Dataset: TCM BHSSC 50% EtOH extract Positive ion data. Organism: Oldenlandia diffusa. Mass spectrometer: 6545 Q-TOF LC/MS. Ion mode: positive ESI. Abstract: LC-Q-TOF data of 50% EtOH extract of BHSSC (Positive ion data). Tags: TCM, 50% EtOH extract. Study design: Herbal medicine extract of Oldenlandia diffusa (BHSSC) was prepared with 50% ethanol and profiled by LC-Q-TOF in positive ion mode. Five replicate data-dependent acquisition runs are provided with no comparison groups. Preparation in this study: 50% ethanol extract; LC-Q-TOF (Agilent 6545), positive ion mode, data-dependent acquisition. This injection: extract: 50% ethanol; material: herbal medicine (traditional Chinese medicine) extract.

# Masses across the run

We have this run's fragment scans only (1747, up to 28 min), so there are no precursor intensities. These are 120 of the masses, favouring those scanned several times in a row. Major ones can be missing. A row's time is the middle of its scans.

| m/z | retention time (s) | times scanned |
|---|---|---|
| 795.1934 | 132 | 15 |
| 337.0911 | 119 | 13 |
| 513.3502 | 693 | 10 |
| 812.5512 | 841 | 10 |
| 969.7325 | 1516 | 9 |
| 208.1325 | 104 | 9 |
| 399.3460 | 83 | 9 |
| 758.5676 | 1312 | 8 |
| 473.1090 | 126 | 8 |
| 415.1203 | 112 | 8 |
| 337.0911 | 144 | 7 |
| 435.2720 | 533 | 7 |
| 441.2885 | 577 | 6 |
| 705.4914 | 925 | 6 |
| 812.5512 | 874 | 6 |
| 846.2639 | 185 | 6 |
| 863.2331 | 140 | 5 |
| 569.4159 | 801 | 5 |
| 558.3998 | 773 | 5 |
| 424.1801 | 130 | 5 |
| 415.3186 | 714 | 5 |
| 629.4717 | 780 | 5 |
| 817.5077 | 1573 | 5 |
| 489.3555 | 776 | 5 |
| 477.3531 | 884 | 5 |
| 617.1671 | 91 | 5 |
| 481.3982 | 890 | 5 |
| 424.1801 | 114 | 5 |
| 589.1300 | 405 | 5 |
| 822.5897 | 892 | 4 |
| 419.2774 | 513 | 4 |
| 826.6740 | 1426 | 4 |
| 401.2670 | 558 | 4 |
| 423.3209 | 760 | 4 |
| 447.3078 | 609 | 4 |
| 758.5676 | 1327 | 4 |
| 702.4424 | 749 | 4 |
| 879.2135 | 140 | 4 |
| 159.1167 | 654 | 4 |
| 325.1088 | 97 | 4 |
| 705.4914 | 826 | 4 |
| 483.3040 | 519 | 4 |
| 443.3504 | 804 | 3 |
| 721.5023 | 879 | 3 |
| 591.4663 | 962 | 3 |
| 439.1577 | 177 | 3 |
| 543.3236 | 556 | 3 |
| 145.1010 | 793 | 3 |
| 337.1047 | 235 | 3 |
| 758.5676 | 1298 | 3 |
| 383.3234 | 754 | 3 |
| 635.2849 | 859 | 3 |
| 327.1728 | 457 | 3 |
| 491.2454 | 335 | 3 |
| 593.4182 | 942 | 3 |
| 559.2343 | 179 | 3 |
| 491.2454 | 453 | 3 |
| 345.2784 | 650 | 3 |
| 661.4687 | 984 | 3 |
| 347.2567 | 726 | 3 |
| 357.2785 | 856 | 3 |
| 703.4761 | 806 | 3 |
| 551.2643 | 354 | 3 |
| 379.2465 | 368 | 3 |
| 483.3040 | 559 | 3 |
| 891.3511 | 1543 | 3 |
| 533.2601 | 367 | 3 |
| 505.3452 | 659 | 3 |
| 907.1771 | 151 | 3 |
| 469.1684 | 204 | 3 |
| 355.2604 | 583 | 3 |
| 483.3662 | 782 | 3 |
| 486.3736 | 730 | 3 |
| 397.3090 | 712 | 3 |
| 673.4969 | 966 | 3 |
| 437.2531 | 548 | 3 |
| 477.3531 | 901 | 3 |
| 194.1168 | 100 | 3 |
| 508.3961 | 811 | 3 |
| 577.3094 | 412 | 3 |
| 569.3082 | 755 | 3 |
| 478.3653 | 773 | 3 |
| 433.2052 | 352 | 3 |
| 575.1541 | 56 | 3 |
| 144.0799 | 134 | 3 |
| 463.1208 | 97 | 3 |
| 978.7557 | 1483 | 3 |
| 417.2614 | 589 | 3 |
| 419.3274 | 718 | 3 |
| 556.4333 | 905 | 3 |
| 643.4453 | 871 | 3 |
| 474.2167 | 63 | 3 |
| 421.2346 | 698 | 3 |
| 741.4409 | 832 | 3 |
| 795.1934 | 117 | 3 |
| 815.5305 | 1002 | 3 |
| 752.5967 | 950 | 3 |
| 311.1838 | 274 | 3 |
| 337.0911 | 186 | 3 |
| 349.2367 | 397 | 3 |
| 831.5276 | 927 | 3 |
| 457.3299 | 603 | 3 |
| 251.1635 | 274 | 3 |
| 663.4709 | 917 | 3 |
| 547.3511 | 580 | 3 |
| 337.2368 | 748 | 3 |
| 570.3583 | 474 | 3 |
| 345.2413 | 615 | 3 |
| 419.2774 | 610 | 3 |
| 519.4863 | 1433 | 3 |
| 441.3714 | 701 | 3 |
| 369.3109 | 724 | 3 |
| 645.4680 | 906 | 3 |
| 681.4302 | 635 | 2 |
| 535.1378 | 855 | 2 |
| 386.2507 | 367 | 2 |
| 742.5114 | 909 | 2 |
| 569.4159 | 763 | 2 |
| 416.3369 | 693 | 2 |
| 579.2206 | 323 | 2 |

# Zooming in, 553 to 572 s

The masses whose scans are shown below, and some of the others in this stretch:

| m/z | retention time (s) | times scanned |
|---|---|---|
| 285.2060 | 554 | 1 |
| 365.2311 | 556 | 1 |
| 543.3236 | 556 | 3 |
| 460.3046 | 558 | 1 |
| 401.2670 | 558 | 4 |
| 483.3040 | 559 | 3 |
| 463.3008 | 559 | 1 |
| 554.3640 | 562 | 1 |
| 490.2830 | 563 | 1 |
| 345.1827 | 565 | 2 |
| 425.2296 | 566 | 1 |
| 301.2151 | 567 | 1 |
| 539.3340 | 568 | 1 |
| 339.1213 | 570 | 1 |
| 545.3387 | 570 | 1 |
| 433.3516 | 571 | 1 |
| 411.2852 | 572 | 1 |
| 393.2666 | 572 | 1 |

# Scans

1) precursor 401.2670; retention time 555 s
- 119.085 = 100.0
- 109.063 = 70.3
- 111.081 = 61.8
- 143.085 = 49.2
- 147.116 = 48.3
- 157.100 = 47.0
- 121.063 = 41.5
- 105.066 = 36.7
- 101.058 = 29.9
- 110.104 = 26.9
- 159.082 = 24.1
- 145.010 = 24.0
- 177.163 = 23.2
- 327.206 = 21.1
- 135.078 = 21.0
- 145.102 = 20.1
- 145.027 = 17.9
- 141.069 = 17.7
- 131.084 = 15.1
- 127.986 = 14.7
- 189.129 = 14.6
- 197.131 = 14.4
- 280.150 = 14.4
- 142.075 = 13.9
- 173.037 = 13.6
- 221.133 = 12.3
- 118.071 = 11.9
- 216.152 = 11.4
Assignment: Tentative composition C25H37O4+.
Chance of each structure for C25H36O4 [M+H]+: Ophiobolin A, CC(C)=CC1CC(C)C2(CCC3(C)CC4C(C(=O)CC4(C)O)C(C=O)=CCC32)O1 (23%); other (77%)
Peaks: 101.058 C5H9O2+; 109.063 C7H9O+; 111.081 C7H11O+; 119.085 C9H11+; 121.063 C8H9O+; 131.084 C10H11+; 141.069 C11H9+; 143.085 C11H11+; 145.027 C9H5O2+; 145.102 C11H13+; 147.116 C11H15+; 157.100 C12H13+; 177.163 C13H21+; 197.131 C15H17+

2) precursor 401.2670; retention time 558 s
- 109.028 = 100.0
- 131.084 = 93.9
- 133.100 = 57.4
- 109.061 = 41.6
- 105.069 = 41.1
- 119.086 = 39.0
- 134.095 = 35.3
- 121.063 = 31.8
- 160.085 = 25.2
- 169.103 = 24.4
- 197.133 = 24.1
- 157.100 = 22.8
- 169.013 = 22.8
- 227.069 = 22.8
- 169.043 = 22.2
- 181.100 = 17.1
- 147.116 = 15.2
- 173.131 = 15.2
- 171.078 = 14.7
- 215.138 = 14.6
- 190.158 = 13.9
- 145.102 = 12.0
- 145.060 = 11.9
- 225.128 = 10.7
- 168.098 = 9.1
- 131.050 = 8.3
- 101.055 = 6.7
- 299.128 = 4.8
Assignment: Tentative composition C25H37O4+.
Chance of each structure for C25H36O4 [M+H]+: Ophiobolin A, CC(C)=CC1CC(C)C2(CCC3(C)CC4C(C(=O)CC4(C)O)C(C=O)=CCC32)O1 (23%); other (77%)
Peaks: 105.069 C8H9+; 109.028 C6H5O2+; 119.086 C9H11+; 121.063 C8H9O+; 131.084 C10H11+; 145.102 C11H13+; 147.116 C11H15+; 157.100 C12H13+; 173.131 C13H17+; 181.100 C14H13+; 197.133 C15H17+; 225.128 C16H17O+

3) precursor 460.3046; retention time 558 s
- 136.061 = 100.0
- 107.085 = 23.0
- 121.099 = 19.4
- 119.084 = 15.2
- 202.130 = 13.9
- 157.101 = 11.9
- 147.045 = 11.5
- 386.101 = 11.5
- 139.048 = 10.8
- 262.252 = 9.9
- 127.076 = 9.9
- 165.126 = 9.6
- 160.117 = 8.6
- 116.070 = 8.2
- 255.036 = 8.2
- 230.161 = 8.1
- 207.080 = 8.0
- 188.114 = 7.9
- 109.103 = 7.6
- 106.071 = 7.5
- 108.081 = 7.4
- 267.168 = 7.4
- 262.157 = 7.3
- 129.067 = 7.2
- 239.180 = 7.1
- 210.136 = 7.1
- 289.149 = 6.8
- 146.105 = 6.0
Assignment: Tentative composition C27H42NO5+. This ion alone may not settle the call.
Peaks: 107.085 C8H11+; 108.081 C7H10N+; 116.070 C5H10NO2+; 119.084 C9H11+; 127.076 C7H11O2+; 136.061 C4H10NO4+; 147.045 C9H7O2+; 157.101 C12H13+; 165.126 C11H17O+; 207.080 C15H11O+; 239.180 C18H23+; 262.252 C18H32N+

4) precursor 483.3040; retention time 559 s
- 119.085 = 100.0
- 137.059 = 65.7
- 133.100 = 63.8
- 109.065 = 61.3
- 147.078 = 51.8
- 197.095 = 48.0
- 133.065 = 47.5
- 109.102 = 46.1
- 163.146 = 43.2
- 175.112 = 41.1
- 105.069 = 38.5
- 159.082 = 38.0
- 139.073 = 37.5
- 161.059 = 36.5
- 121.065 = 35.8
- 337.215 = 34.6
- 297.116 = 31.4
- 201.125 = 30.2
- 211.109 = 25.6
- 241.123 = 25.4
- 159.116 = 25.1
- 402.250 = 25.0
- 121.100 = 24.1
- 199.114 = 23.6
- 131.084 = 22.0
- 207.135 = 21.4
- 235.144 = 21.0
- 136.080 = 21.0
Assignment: By mass alone: 159.116 C12H15+, 119.085 C9H11+, 109.102 C8H13+, 105.069 C8H9+. No confident formula. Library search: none.

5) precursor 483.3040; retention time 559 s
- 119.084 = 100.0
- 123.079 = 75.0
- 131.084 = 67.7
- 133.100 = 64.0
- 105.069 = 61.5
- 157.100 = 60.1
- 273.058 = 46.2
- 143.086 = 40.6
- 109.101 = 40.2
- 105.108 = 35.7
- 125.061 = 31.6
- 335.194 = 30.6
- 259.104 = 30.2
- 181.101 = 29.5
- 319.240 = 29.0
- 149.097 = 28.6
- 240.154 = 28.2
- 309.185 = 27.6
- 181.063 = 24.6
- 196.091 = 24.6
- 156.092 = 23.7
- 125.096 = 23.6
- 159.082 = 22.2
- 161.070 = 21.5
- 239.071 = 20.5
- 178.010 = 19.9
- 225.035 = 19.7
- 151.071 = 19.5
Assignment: By mass alone: 143.086 C11H11+, 109.101 C8H13+, 105.069 C8H9+. No confident formula. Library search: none.

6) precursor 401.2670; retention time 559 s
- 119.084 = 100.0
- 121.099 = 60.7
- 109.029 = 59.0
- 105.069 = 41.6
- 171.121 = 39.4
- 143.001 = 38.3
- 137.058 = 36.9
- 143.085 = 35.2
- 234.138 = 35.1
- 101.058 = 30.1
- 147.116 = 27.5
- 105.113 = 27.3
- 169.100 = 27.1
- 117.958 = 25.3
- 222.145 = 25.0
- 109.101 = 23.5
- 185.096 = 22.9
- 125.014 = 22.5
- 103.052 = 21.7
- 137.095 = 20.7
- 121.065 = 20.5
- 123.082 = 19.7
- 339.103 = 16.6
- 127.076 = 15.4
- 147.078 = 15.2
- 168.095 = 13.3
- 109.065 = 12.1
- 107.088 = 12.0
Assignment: Tentative composition C25H37O4+.
Chance of each structure for C25H36O4 [M+H]+: Ophiobolin A, CC(C)=CC1CC(C)C2(CCC3(C)CC4C(C(=O)CC4(C)O)C(C=O)=CCC32)O1 (31%); CC(C=O)=CC=CC(C)=C1C(=O)CC2C1(C)CCC1C(C)(CO)C(O)CCC21C (4%); other (65%)
Peaks: 101.058 C5H9O2+; 105.069 C8H9+; 109.029 C6H5O2+; 109.065 C7H9O+; 109.101 C8H13+; 119.084 C9H11+; 121.065 C8H9O+; 127.076 C7H11O2+; 137.058 C8H9O2+; 137.095 C9H13O+; 143.085 C11H11+; 147.116 C11H15+; 169.100 C13H13+; 185.096 C13H13O+

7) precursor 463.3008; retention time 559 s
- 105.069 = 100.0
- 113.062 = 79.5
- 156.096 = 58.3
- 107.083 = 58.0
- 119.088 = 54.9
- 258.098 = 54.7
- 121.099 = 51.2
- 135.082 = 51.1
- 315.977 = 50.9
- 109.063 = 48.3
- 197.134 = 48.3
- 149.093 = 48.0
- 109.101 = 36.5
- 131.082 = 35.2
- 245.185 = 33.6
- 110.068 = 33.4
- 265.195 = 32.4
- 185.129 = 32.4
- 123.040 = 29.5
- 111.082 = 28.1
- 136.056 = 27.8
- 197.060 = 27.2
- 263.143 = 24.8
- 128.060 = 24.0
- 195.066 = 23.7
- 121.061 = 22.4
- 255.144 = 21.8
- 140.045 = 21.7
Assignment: By mass alone: 109.101 C8H13+, 105.069 C8H9+. No confident formula. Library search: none.

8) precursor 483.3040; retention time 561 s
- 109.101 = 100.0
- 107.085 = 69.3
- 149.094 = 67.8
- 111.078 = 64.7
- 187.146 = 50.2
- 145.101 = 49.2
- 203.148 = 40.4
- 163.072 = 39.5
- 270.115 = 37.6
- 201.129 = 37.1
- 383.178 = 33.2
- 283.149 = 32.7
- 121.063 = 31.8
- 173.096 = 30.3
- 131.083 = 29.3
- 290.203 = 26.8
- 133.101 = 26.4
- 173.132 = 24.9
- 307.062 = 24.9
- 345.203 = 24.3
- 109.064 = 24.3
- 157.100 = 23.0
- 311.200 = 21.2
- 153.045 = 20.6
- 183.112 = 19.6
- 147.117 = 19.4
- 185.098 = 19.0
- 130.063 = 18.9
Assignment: By mass alone: 173.132 C13H17+, 147.117 C11H15+, 145.101 C11H13+, 109.101 C8H13+, 107.085 C8H11+. No confident formula. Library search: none.

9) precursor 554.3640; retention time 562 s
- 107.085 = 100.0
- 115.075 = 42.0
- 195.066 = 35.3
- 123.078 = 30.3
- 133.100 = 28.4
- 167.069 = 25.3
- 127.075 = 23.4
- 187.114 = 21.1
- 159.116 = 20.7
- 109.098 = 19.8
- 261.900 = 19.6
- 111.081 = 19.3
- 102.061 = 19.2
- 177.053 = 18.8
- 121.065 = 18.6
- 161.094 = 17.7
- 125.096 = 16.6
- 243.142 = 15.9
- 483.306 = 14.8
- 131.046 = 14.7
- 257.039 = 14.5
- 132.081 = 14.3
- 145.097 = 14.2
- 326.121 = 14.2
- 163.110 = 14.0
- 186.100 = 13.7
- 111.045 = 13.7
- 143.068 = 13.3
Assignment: By mass alone: 159.116 C12H15+, 132.081 C9H10N+, 111.081 C7H11O+, 107.085 C8H11+. Ranked ion formulas (unconfirmed): C28H53NNaO8+, score 0.08. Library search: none.

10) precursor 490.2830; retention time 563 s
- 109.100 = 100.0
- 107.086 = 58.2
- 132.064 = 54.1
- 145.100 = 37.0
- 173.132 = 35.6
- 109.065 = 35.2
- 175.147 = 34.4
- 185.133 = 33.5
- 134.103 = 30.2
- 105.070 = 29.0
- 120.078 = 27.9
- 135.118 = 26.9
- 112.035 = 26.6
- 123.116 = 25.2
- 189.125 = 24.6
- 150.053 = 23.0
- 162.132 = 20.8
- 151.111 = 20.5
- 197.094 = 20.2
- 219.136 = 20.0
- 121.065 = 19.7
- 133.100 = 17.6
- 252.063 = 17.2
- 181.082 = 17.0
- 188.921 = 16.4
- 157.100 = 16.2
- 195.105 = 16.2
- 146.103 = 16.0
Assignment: By mass alone: 173.132 C13H17+, 132.064 C5H10NO3+, 123.116 C9H15+, 107.086 C8H11+, 105.070 C8H9+. No confident formula. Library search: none.

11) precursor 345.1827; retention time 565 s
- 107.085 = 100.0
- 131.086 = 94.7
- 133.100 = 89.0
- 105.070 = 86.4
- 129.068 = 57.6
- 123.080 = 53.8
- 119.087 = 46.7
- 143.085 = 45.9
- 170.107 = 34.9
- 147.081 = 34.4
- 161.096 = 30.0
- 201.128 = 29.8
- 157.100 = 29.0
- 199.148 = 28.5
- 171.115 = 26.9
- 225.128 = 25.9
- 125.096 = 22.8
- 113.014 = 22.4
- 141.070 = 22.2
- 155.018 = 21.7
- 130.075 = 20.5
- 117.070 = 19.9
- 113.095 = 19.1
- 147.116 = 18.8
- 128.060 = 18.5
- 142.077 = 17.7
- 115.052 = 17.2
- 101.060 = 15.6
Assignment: By mass alone: 141.070 C11H9+, 131.086 C10H11+, 117.070 C9H9+, 105.070 C8H9+, 101.060 C5H9O2+. No confident formula. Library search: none.

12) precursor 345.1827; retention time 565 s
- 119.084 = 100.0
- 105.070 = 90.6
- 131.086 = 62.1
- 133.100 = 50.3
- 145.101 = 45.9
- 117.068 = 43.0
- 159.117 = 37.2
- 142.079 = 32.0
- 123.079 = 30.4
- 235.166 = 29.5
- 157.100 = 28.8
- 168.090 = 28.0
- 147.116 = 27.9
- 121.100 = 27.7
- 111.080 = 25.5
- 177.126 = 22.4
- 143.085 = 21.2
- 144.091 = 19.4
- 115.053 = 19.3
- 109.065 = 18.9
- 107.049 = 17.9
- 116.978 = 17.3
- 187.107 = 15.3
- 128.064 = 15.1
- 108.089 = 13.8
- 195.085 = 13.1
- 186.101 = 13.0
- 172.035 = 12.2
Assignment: By mass alone: 159.117 C12H15+, 145.101 C11H13+, 143.085 C11H11+, 131.086 C10H11+, 105.070 C8H9+. No confident formula. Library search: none.

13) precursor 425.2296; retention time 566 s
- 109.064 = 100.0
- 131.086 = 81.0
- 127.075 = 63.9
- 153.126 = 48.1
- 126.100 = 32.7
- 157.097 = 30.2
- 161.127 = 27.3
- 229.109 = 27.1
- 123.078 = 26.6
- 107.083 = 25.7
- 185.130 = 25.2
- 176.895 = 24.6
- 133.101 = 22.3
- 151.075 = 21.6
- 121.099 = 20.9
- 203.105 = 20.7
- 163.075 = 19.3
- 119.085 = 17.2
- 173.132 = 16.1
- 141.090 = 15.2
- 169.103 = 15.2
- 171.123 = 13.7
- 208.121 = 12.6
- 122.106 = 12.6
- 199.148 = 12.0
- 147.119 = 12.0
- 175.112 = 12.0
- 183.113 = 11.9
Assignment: Tentative composition C21H38KO6+. This ion alone may not settle the call.
Peaks: 109.064 C7H9O+; 119.085 C9H11+; 127.075 C7H11O2+; 131.086 C10H11+; 141.090 C8H13O2+; 151.075 C9H11O2+; 153.126 C10H17O+; 163.075 C10H11O2+; 173.132 C13H17+; 175.112 C12H15O+; 183.113 C9H20KO+; 199.148 C15H19+; 203.105 C13H15O2+

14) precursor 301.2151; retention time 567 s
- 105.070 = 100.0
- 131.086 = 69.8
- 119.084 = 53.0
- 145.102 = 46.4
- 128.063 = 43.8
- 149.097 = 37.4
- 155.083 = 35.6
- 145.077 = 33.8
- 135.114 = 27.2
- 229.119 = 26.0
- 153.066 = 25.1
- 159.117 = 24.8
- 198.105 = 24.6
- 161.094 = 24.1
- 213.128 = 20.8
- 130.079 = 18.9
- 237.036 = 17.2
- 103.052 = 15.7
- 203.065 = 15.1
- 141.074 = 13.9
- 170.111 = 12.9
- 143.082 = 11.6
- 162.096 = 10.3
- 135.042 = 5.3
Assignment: The ion is C20H29O2+.
Peaks: 105.070 C8H9+; 119.084 C9H11+; 131.086 C10H11+; 145.102 C11H13+; 159.117 C12H15+; 161.094 C11H13O+; 213.128 C15H17O+ (C5H12O lost)

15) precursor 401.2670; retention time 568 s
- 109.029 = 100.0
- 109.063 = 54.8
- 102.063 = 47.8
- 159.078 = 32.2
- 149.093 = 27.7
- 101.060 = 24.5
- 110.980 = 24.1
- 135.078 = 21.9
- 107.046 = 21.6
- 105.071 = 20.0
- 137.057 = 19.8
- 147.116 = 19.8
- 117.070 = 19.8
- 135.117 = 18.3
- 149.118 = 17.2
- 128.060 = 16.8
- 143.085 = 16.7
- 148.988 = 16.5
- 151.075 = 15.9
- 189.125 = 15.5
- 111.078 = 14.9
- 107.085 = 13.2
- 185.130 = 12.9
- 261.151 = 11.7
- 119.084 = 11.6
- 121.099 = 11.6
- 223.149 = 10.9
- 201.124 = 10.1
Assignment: Tentative composition C25H37O4+.

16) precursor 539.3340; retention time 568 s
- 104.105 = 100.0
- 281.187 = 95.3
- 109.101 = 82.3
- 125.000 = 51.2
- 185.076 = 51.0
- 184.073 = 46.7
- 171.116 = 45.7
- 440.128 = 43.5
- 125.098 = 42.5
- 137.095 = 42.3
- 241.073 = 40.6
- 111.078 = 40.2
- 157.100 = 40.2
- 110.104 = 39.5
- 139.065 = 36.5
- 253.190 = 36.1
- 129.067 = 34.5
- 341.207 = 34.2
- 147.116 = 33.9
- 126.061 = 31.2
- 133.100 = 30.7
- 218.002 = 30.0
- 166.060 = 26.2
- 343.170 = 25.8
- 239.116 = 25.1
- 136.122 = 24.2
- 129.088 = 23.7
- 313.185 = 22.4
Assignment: By mass alone: 109.101 C8H13+, 104.105 C5H14NO+. No confident formula. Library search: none.

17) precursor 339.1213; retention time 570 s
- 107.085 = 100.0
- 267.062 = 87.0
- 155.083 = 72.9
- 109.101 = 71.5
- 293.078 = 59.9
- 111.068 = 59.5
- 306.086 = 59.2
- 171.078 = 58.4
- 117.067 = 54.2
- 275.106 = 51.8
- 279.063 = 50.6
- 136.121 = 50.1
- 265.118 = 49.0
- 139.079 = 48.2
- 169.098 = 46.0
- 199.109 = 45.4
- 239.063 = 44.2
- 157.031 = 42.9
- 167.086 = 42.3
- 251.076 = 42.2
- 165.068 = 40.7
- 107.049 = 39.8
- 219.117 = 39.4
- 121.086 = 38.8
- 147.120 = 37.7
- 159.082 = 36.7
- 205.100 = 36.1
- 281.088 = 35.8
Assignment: Losses from the precursor: C2H6O to 293.078, CH2O2 + H2O to 275.106, C2H2O3 to 265.118. By mass alone: 109.101 C8H13+, 107.085 C8H11+. No confident formula. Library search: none.

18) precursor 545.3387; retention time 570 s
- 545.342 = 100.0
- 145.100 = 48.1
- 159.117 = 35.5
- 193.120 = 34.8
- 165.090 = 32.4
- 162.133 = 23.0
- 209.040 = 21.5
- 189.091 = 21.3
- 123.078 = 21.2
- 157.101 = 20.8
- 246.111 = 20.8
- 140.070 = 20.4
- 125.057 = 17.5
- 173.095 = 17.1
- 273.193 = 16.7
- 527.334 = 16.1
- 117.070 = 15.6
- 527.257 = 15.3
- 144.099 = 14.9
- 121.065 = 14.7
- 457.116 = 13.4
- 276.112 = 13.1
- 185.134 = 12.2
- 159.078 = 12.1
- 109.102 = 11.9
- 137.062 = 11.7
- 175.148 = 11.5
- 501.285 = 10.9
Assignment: By mass alone: 159.117 C12H15+, 157.101 C12H13+, 117.070 C9H9+, 109.102 C8H13+. No confident formula. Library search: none.

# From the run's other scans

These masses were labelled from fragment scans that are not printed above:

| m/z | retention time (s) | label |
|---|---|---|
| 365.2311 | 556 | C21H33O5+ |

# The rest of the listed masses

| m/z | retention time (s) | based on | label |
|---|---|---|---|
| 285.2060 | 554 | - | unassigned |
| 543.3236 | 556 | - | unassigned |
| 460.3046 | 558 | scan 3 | tentatively C27H42NO5+ |
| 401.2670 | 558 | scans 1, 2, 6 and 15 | tentatively C25H37O4+ |
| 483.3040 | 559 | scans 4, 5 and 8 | unassigned |
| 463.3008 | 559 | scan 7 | unassigned |
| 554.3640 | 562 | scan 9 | unassigned |
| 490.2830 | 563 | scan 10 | unassigned |
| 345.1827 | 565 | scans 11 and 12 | unassigned |
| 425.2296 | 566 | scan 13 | tentatively C21H38KO6+ |
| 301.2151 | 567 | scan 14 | C20H29O2+ |
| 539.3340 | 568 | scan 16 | unassigned |
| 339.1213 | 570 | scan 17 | unassigned |
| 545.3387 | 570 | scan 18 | unassigned |
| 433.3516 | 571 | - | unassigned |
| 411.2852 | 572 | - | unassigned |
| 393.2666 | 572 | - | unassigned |